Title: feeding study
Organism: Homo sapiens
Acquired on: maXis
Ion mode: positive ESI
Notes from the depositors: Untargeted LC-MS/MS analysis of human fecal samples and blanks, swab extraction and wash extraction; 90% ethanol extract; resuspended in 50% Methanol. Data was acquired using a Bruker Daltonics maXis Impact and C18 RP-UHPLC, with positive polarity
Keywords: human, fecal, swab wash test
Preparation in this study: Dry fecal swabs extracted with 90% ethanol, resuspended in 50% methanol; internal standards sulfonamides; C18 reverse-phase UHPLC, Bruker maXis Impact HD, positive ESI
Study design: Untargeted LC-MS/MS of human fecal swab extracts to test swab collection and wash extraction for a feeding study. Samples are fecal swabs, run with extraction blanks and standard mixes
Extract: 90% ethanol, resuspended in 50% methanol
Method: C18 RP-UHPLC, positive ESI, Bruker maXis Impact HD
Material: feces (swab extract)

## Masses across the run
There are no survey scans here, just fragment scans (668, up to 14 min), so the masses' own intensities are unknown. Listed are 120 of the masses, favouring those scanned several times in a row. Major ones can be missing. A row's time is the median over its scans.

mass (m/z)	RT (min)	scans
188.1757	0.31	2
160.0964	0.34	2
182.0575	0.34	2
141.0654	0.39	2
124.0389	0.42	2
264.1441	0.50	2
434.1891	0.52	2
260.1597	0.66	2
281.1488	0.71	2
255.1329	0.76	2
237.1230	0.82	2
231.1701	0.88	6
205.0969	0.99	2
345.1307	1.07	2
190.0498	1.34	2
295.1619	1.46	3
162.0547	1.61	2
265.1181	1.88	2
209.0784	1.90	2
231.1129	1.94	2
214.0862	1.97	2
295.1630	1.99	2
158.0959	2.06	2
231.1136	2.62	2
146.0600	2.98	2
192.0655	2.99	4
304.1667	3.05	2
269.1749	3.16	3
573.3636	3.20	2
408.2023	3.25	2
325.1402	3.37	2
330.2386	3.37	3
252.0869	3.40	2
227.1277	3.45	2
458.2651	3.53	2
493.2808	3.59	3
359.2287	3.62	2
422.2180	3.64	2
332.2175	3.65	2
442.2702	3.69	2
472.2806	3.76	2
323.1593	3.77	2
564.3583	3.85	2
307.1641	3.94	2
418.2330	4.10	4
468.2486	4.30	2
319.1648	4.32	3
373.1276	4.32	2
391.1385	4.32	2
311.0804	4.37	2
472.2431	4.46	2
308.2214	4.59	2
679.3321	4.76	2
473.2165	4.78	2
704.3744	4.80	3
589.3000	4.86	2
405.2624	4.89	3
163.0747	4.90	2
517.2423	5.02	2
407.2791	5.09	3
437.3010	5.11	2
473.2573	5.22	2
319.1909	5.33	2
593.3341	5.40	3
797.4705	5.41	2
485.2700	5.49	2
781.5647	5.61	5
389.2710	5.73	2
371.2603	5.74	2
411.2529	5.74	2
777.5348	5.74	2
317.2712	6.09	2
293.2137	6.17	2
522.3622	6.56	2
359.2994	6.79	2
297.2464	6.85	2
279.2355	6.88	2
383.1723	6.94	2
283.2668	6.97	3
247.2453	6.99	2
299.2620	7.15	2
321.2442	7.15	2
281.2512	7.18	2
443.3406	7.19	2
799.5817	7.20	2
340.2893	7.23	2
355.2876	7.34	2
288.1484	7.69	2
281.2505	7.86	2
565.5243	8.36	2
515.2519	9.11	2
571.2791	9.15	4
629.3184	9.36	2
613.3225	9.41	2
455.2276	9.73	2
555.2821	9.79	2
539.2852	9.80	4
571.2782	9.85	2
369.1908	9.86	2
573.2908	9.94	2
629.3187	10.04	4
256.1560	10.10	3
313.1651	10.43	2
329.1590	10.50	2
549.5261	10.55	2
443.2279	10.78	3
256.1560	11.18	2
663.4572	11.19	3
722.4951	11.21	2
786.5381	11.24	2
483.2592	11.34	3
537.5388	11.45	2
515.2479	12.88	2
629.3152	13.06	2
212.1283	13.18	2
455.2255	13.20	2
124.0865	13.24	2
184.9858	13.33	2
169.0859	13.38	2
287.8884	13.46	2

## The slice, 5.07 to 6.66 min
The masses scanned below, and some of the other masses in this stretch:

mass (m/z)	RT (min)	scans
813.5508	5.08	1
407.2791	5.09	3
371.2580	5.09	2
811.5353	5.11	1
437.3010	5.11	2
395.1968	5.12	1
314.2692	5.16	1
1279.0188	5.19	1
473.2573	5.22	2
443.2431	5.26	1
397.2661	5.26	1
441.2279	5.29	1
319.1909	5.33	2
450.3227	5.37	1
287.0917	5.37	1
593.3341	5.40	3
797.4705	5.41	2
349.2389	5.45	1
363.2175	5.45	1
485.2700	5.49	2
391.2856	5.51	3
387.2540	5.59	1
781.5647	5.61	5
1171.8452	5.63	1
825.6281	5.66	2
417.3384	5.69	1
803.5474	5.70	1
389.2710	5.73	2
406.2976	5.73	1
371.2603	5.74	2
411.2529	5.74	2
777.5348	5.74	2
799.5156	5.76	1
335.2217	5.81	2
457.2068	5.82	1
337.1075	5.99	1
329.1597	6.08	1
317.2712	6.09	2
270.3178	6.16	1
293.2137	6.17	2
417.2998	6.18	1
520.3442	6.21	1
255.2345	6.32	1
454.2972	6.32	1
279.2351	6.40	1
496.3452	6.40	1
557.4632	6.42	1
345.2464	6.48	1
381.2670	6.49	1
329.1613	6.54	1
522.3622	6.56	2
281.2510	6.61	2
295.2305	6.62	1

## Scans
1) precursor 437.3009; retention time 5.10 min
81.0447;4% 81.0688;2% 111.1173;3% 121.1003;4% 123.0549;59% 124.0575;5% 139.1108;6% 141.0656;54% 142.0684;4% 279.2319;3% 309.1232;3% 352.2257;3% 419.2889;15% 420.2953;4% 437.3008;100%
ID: Ion C24H41N2O5+, likely [M+H]+ of C24H40N2O5; structure open.
Fragment ions: 81.0447 C4H5N2+; 81.0688 C6H9+; 111.1173 C8H15+; 139.1108 C9H15O+; 141.0656 C6H9N2O2+; 279.2319 C18H31O2+; 352.2257 C23H30NO2+; 419.2889 C24H39N2O4+; 437.3008 C24H41N2O5+ precursor

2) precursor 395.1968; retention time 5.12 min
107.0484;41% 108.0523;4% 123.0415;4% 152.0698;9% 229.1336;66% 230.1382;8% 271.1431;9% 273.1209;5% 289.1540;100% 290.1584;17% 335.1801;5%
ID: Ion C23H27N2O4+, likely [M+H]+ of C23H26N2O4; structure open.
Fragment ions: 107.0484 C7H7O+; 152.0698 C8H10NO2+; 229.1336 C14H17N2O+; 271.1431 C16H19N2O2+; 273.1209 C15H17N2O3+; 289.1540 C16H21N2O3+

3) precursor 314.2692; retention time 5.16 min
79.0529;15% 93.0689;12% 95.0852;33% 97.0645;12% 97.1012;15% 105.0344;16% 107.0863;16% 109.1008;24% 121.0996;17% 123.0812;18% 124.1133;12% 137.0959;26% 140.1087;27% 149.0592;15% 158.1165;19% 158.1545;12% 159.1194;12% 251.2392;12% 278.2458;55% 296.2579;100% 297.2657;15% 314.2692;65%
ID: Ion formula C18H36NO3+; adduct and structure open.
Fragment ions: 79.0529 C6H7+; 93.0689 C7H9+; 95.0852 C7H11+; 97.0645 C6H9O+; 97.1012 C7H13+; 105.0344 C7H5O+; 107.0863 C8H11+; 109.1008 C8H13+; 124.1133 C8H14N+; 137.0959 C9H13O+; 140.1087 C8H14NO+; 158.1165 C8H16NO2+; 158.1545 C9H20NO+; 251.2392 C17H31O+; 278.2458 C18H32NO+; 296.2579 C18H34NO2+; 314.2692 C18H36NO3+ precursor

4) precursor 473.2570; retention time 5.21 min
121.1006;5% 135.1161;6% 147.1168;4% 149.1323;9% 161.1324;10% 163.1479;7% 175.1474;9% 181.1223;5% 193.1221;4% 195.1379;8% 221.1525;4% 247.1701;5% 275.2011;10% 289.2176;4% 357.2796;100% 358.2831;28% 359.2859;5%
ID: [M+H]+, C24H40O7S, CC(CCC(=O)O)C1CCC2C3C(O)CC4CC(OS(=O)(=O)O)CCC4(C)C3CCC12C, Ursodeoxycholic acid 3-sulfate [level 2] A positional isomer or stereoisomer could give the same spectrum.
Fragment ions: 135.1161 C10H15+; 147.1168 C11H15+; 149.1323 C11H17+; 161.1324 C12H17+; 163.1479 C12H19+; 175.1474 C13H19+; 181.1223 C11H17O2+; 193.1221 C12H17O2+; 195.1379 C12H19O2+; 221.1525 C14H21O2+; 357.2796 C21H41O2S+

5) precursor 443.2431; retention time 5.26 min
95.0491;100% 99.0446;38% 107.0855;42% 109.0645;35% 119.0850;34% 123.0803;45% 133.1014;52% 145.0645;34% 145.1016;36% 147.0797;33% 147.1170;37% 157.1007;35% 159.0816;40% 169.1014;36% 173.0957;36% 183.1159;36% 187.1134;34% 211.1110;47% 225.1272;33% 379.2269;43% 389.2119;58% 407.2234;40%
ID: Ion formula C26H35O6+; adduct and structure open.
Ranked candidates for C26H34O6 [M+H]+: CC12C(=O)CC3C(C)(C1=CCC2c1ccoc1)C(O)C1OCC2(C)C(O)CC(O)C3(C)C12: 0.18; CC12CCC3C(C)(C(=O)CC4C(C)(C)C(O)CC(O)C34C)C1=CC(=O)OC2c1ccoc1 (in silico): 0.03; something else: 0.79
Fragment ions: 95.0491 C6H7O+; 99.0446 C5H7O2+; 107.0855 C8H11+; 109.0645 C7H9O+; 119.0850 C9H11+; 133.1014 C10H13+; 145.0645 C10H9O+; 145.1016 C11H13+; 147.0797 C10H11O+; 147.1170 C11H15+; 157.1007 C12H13+; 159.0816 C11H11O+; 169.1014 C13H13+; 173.0957 C12H13O+; 183.1159 C14H15+; 187.1134 C13H15O+; 211.1110 C15H15O+; 225.1272 C16H17O+; 379.2269 C25H31O3+; 389.2119 C26H29O3+; 407.2234 C26H31O4+

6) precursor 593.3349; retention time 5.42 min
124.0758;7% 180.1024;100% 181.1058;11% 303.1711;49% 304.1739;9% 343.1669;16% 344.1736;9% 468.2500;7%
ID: [M+H]+ of C33H44N4O6; best candidate, uncertain: Urobilinogen, CCC1=C(C)C(Cc2[nH]c(Cc3[nH]c(CC4NC(=O)C(C)=C4CC)c(C)c3CCC(=O)O)c(CCC(=O)O)c2C)NC1=O. Class: Tetrapyrroles and derivatives.
Ranked candidates for C33H44N4O6 [M+H]+: Urobilinogen, CCC1=C(C)C(Cc2[nH]c(Cc3[nH]c(CC4NC(=O)C(C)=C4CC)c(C)c3CCC(=O)O)c(CCC(=O)O)c2C)NC1=O: 0.65; CCC1=C(C)C(Cc2[nH]c(Cc3[nH]c(CC4NC(=O)C(CC)=C4C)c(C)c3CCC(=O)O)c(CCC(=O)O)c2C)NC1=O: 0.06; something else: 0.29
Fragment ions: 124.0758 C7H10NO+; 180.1024 C10H14NO2+; 344.1736 C22H22N3O+

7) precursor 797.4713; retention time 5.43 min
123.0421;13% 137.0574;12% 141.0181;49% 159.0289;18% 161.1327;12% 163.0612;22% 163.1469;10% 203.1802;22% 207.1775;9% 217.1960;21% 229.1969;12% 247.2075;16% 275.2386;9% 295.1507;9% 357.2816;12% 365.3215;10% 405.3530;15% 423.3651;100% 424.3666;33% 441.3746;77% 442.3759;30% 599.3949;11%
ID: Tentatively Soyasaponin III, CC1(C)CC(O)C2(C)CCC3(C)C(=CCC4C5(C)CCC(OC6OC(C(=O)O)C(O)C(O)C6OC6OC(CO)C(O)C(O)C6O)C(C)(CO)C5CCC43C)C2C1 or a related isomer (C42H68O14, [M+H]+). Class: Prenol lipids.
Ranked candidates for C42H68O14 [M+H]+: Soyasaponin III, CC1(C)CC(O)C2(C)CCC3(C)C(=CCC4C5(C)CCC(OC6OC(C(=O)O)C(O)C(O)C6OC6OC(CO)C(O)C(O)C6O)C(C)(CO)C5CCC43C)C2C1: 0.38; CC1(C)CC2C3=CCC4C5(C)CCC(OC6OC(C(=O)O)C(O)C(O)C6OC6OC(CO)C(O)C(O)C6O)C(C)(CO)C5CCC4(C)C3(C)CCC2(C)CC1O: 0.07; something else: 0.55
Fragment ions: 141.0181 C6H5O4+; 159.0289 C6H7O5+; 161.1327 C12H17+; 163.0612 C6H11O5+; 163.1469 C12H19+; 203.1802 C15H23+; 217.1960 C16H25+; 229.1969 C17H25+; 247.2075 C17H27O+; 275.2386 C19H31O+; 357.2816 C24H37O2+; 365.3215 C27H41+; 423.3651 C30H47O+; 441.3746 C30H49O2+

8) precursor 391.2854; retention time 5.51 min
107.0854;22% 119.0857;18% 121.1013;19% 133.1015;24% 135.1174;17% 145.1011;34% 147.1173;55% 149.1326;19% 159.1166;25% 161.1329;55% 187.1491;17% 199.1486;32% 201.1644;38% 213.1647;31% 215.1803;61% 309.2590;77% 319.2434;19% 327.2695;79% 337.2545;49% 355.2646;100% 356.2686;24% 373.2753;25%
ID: Neutral formula C24H38O4 ([M+H]+); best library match 12-Ketolithocholic acid, SMILES C12CCC(C(C)CCC(=O)O)C1(C)C(=O)CC1C2CCC2CC(O)CCC21C. No standard was run, so an isomer is possible.
Fragment ions: 107.0854 C8H11+; 119.0857 C9H11+; 133.1015 C10H13+; 135.1174 C10H15+; 145.1011 C11H13+; 147.1173 C11H15+; 149.1326 C11H17+; 159.1166 C12H15+; 161.1329 C12H17+; 187.1491 C14H19+; 199.1486 C15H19+; 201.1644 C15H21+; 213.1647 C16H21+; 215.1803 C16H23+; 309.2590 C23H33+; 319.2434 C24H31+; 327.2695 C23H35O+; 337.2545 C24H33O+; 355.2646 C24H35O2+; 373.2753 C24H37O3+

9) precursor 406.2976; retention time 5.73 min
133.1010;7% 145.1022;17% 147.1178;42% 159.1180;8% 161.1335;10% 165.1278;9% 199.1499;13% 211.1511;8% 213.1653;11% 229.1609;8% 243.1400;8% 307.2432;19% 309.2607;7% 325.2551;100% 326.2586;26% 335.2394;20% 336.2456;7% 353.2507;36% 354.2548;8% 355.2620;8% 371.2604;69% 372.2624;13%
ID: Tentatively 3,12-Diketocholanic acid, CC(CCC(=O)O)C1CCC2C3CCC4CC(=O)CCC4(C)C3CC(=O)C12C or a related isomer (C24H36O4, [M+NH4]+).
Ranked candidates for C24H36O4 [M+NH4]+: 3,12-Diketocholanic acid, CC(CCC(=O)O)C1CCC2C3CCC4CC(=O)CCC4(C)C3CC(=O)C12C: 0.27; 3,7-Diketocholanic acid, CC(CCC(=O)O)C1CCC2C3C(=O)CC4CC(=O)CCC4(C)C3CCC12C: 0.07; something else: 0.66
Fragment ions: 133.1010 C10H13+; 145.1022 C11H13+; 147.1178 C11H15+; 159.1180 C12H15+; 161.1335 C12H17+; 165.1278 C11H17O+; 199.1499 C15H19+; 213.1653 C16H21+; 229.1609 C16H21O+; 307.2432 C23H31+; 309.2607 C23H33+; 325.2551 C23H33O+; 335.2394 C24H31O+; 353.2507 C24H33O2+; 371.2604 C24H35O3+

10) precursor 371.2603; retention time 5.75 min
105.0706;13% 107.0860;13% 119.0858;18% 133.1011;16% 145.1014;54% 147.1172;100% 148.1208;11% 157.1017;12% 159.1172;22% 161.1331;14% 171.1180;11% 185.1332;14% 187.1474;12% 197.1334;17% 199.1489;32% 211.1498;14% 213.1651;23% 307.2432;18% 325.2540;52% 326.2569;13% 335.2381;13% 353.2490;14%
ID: Appears at about the same time as scan 9, and the two masses fit one molecule, C24H36O4, as [M+NH4]+ there and [M+H-H2O]+ here. So this ion is probably C24H35O3+.
Fragment ions: 105.0706 C8H9+; 107.0860 C8H11+; 119.0858 C9H11+; 133.1011 C10H13+; 145.1014 C11H13+; 147.1172 C11H15+; 157.1017 C12H13+; 159.1172 C12H15+; 161.1331 C12H17+; 171.1180 C13H15+; 185.1332 C14H17+; 187.1474 C14H19+; 197.1334 C15H17+; 199.1489 C15H19+; 211.1498 C16H19+; 213.1651 C16H21+; 307.2432 C23H31+; 325.2540 C23H33O+; 335.2381 C24H31O+; 353.2490 C24H33O2+

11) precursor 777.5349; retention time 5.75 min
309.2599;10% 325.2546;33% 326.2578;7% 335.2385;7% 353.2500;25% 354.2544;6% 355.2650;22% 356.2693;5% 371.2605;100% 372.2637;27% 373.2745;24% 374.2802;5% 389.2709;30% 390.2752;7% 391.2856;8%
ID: Comes out with scan 9, and together they fit one molecule, C24H36O4, as [M+NH4]+ there and [2M+H]+ here. Going by this scan only: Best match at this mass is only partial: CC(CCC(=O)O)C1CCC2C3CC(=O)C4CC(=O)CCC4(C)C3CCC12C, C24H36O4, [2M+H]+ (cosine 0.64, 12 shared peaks).

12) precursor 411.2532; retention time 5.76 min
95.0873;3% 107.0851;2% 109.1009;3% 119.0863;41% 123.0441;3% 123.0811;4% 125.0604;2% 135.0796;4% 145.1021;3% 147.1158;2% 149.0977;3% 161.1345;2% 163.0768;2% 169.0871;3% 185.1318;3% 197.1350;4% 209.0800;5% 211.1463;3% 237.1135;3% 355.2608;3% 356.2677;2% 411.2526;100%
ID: Comes out with scan 9, and together they fit one molecule, C24H36O4, as [M+NH4]+ there and [M+Na]+ here. [M+Na]+ of C24H36O4; best candidate, uncertain: 3,12-Diketocholanic acid, CC(CCC(=O)O)C1CCC2C3CCC4CC(=O)CCC4(C)C3CC(=O)C12C. Another ion of the same compound would help confirm this.
Fragment ions: 95.0873 C7H11+; 107.0851 C8H11+; 109.1009 C8H13+; 119.0863 C9H11+; 125.0604 C7H9O2+; 145.1021 C11H13+; 149.0977 C10H13O+; 163.0768 C10H11O2+; 169.0871 C9H13O3+; 237.1135 C13H17O4+; 411.2526 C24H36NaO4+ precursor

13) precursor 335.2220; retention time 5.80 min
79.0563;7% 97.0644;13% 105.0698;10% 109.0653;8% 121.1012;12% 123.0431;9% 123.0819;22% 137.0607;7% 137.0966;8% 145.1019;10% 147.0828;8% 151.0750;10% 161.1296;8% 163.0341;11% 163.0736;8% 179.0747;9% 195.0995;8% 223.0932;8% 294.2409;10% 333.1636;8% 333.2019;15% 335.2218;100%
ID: Best ion formula, uncertain: C20H31O4+.
Fragment ions: 97.0644 C6H9O+; 105.0698 C8H9+; 109.0653 C7H9O+; 137.0607 C8H9O2+; 137.0966 C9H13O+; 145.1019 C11H13+; 151.0750 C9H11O2+; 163.0736 C10H11O2+; 195.0995 C11H15O3+; 335.2218 C20H31O4+ precursor

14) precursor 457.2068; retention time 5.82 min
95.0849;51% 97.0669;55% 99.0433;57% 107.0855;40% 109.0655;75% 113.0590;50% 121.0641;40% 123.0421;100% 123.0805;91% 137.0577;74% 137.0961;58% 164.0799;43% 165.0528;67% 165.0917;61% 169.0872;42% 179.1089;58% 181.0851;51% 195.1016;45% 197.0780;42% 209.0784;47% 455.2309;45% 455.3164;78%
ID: No annotation.

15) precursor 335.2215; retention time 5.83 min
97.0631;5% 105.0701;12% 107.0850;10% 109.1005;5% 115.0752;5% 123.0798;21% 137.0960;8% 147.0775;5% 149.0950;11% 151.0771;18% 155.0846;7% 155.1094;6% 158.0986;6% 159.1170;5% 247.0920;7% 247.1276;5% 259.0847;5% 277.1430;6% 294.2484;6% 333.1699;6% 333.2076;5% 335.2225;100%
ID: Best ion formula, uncertain: C20H31O4+.
Fragment ions: 97.0631 C6H9O+; 105.0701 C8H9+; 107.0850 C8H11+; 109.1005 C8H13+; 115.0752 C6H11O2+; 137.0960 C9H13O+; 149.0950 C10H13O+; 155.0846 C12H11+; 159.1170 C12H15+; 277.1430 C16H21O4+; 335.2225 C20H31O4+ precursor

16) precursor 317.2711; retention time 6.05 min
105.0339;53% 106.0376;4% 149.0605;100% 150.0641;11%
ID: Ion C18H37O4+, likely [M+H]+ of C18H36O4; structure open.

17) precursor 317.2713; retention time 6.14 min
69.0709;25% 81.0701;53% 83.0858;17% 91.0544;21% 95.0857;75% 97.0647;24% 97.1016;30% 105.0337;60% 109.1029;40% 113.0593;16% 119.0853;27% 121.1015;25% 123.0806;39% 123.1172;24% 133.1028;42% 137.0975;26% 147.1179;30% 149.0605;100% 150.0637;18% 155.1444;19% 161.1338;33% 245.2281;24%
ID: Ion formula C18H37O4+; adduct and structure open. Class: Fatty Acyls.
Fragment ions: 69.0709 C5H9+; 81.0701 C6H9+; 83.0858 C6H11+; 91.0544 C7H7+; 95.0857 C7H11+; 97.0647 C6H9O+; 97.1016 C7H13+; 109.1029 C8H13+; 113.0593 C6H9O2+; 119.0853 C9H11+; 123.1172 C9H15+; 133.1028 C10H13+; 137.0975 C9H13O+; 147.1179 C11H15+; 155.1444 C10H19O+; 161.1338 C12H17+; 245.2281 C18H29+

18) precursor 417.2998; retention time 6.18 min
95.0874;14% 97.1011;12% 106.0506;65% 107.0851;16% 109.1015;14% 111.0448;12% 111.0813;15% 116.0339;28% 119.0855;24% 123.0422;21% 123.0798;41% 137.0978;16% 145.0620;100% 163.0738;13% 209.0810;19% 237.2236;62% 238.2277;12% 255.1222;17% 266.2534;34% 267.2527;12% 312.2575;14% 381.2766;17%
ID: Ion C21H41N2O6+, likely [M+H]+ of C21H40N2O6; structure open. This scan alone may not settle the call.
Ranked candidates for C21H40N2O6 [M+H]+: CCCCCCCCCCCCCC(O)CC(=O)NCC(=O)NC(CO)C(=O)O (in silico): 0.08; CC(C)CCCCCCCCCCC(O)CC(=O)NCC(=O)NC(CO)C(=O)O (in silico): 0.05; something else: 0.87
Fragment ions: 97.1011 C7H13+; 106.0506 C3H8NO3+; 107.0851 C8H11+; 109.1015 C8H13+; 111.0448 C6H7O2+; 111.0813 C7H11O+; 116.0339 C4H6NO3+; 119.0855 C9H11+; 137.0978 C9H13O+; 145.0620 C5H9N2O3+; 163.0738 C10H11O2+; 209.0810 C11H13O4+; 237.2236 C16H29O+; 381.2766 C21H37N2O4+

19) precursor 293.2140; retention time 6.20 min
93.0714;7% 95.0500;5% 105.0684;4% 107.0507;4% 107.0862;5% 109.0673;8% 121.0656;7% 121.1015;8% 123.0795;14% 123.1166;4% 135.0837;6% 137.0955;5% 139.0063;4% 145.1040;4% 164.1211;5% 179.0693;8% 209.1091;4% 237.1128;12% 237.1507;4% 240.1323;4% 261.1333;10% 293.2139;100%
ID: Best ion formula, uncertain: C18H29O3+. This scan alone may not settle the call.
Fragment ions: 93.0714 C7H9+; 95.0500 C6H7O+; 105.0684 C8H9+; 107.0507 C7H7O+; 107.0862 C8H11+; 121.0656 C8H9O+; 123.1166 C9H15+; 137.0955 C9H13O+; 179.0693 C10H11O3+; 237.1507 C14H21O3+; 293.2139 C18H29O3+ precursor

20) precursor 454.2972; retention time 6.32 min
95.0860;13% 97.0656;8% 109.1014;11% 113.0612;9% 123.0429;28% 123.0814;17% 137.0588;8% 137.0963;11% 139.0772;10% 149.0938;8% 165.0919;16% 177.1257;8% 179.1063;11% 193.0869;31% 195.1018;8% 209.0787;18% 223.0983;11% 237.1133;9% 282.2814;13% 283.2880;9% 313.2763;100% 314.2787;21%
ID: Tentatively the lipid LPE 16:0 (C21H44NO7P, [M+H]+). This scan alone may not settle the call.
Fragment ions: 95.0860 C7H11+; 97.0656 C6H9O+; 109.1014 C8H13+; 113.0612 C6H9O2+; 137.0588 C8H9O2+; 137.0963 C9H13O+; 165.0919 C10H13O2+; 177.1257 C12H17O+; 179.1063 C11H15O2+; 193.0869 C11H13O3+; 195.1018 C11H15O3+; 209.0787 C11H13O4+; 237.1133 C13H17O4+; 282.2814 C18H36NO+; 313.2763 C19H37O3+

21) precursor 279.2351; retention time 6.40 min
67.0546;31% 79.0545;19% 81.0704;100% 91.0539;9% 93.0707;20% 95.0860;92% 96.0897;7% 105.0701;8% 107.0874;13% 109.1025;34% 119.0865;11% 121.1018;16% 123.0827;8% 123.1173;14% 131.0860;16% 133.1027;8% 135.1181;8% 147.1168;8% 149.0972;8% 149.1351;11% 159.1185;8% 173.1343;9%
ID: Likely the lipid FA 18:3 (C18H30O2, [M+H]+).
Fragment ions: 67.0546 C5H7+; 79.0545 C6H7+; 81.0704 C6H9+; 91.0539 C7H7+; 93.0707 C7H9+; 95.0860 C7H11+; 105.0701 C8H9+; 109.1025 C8H13+; 119.0865 C9H11+; 123.1173 C9H15+; 131.0860 C10H11+; 133.1027 C10H13+; 135.1181 C10H15+; 147.1168 C11H15+; 149.0972 C10H13O+

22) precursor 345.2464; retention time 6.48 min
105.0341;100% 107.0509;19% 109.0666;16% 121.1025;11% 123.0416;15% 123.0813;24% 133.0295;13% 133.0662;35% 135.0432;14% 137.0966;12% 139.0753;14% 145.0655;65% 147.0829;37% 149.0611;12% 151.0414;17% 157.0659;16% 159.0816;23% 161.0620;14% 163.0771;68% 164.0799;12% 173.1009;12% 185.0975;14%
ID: Candidate ion formulas, none certain: C19H37O3S+, score 0.36.

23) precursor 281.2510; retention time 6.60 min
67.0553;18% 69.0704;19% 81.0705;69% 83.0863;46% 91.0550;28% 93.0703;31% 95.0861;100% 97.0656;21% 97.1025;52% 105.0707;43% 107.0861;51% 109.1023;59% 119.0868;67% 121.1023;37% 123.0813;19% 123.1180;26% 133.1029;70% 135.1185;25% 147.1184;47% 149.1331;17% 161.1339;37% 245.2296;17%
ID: Best ion formula, uncertain: C18H33O2+.
Fragment ions: 67.0553 C5H7+; 69.0704 C5H9+; 81.0705 C6H9+; 83.0863 C6H11+; 91.0550 C7H7+; 93.0703 C7H9+; 95.0861 C7H11+; 97.0656 C6H9O+; 97.1025 C7H13+; 105.0707 C8H9+; 107.0861 C8H11+; 109.1023 C8H13+; 119.0868 C9H11+; 123.1180 C9H15+; 133.1029 C10H13+; 135.1185 C10H15+; 147.1184 C11H15+; 149.1331 C11H17+

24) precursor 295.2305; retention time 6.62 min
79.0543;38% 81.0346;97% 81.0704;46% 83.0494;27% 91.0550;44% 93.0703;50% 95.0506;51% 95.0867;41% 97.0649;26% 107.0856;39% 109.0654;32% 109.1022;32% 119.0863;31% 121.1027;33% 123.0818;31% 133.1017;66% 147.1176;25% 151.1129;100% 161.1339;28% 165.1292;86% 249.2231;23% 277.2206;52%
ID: Precursor loses H2O to 277.2206, CH2O2 to 249.2231. Low-mass fragments fit 109.1022 C8H13+, 95.0867 C7H11+, 93.0703 C7H9+, 81.0704 C6H9+.

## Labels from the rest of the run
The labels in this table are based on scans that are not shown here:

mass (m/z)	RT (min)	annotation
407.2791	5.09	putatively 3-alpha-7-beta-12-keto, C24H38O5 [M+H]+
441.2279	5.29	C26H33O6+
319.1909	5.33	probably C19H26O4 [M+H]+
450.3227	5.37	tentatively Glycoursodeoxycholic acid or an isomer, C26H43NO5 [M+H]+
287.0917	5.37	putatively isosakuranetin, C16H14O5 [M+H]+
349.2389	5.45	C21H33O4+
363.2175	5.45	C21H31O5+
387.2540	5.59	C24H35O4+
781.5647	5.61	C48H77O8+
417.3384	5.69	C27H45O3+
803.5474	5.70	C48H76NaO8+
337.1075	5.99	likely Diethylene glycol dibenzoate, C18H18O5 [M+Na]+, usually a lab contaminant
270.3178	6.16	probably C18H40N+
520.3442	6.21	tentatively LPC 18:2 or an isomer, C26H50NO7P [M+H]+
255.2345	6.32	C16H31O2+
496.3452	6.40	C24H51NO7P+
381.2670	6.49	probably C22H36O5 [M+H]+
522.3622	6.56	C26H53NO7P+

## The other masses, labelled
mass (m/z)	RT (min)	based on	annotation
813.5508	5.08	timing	probably [2M+H]+ of the molecule that gives 407.2791 (putatively 3-alpha-7-beta-12-keto)
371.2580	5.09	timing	probably [M+H-2H2O]+ of the molecule that gives 407.2791 (putatively 3-alpha-7-beta-12-keto)
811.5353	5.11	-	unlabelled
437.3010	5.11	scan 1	probably C24H40N2O5 [M+H]+
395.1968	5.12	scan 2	probably C23H26N2O4 [M+H]+
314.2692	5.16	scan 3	C18H36NO3+
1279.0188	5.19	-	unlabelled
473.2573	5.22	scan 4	putatively Ursodeoxycholic acid 3-sulfate, C24H40O7S [M+H]+
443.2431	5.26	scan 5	C26H35O6+
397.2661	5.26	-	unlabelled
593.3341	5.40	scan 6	tentatively Urobilinogen, C33H44N4O6 [M+H]+
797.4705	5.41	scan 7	tentatively Soyasaponin III or an isomer, C42H68O14 [M+H]+
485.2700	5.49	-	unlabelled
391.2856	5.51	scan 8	putatively 12-Ketolithocholic acid, C24H38O4 [M+H]+
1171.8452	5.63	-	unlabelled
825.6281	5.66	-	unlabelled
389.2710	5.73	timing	probably [M+H]+ of the molecule that gives 406.2976 (tentatively 3,12-Diketocholanic acid or an isomer)
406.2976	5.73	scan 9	tentatively 3,12-Diketocholanic acid or an isomer, C24H36O4 [M+NH4]+
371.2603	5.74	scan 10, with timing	probably [M+H-H2O]+ of the molecule that gives 406.2976 (tentatively 3,12-Diketocholanic acid or an isomer)
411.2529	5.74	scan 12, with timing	probably [M+Na]+ of the molecule that gives 406.2976 (tentatively 3,12-Diketocholanic acid or an isomer)
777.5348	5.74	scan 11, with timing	probably [2M+H]+ of the molecule that gives 406.2976 (tentatively 3,12-Diketocholanic acid or an isomer)
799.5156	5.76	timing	probably [2M+Na]+ of the molecule that gives 406.2976 (tentatively 3,12-Diketocholanic acid or an isomer)
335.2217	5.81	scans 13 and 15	tentatively C20H31O4+
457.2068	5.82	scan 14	unlabelled
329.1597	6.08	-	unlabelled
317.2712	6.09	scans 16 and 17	probably C18H36O4 [M+H]+
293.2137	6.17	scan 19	tentatively C18H29O3+
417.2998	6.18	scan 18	probably C21H40N2O6 [M+H]+
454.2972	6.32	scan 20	tentatively LPE 16:0, C21H44NO7P [M+H]+
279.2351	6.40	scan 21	likely FA 18:3, C18H30O2 [M+H]+
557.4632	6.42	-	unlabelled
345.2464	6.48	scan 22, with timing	probably [M+H-2H2O]+ of the molecule that gives 381.2670 (C22H36O5)
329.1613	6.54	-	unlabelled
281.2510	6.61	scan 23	tentatively C18H33O2+
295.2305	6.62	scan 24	unlabelled

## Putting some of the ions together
- At 5.09 min, 3 masses probably come from one molecule, putatively 3-alpha-7-beta-12-keto (C24H38O5): 407.2791 [M+H]+, 371.2580 [M+H-2H2O]+ and 813.5508 [2M+H]+.
- At 5.73 min, 6 masses probably come from one molecule, tentatively 3,12-Diketocholanic acid or an isomer (C24H36O4): 406.2976 [M+NH4]+, 389.2710 [M+H]+, 411.2529 [M+Na]+, 371.2603 [M+H-H2O]+, 777.5348 [2M+H]+ and 799.5156 [2M+Na]+.
- At 6.49 min, 2 masses probably come from one molecule, C22H36O5: 381.2670 [M+H]+ and 345.2464 [M+H-2H2O]+.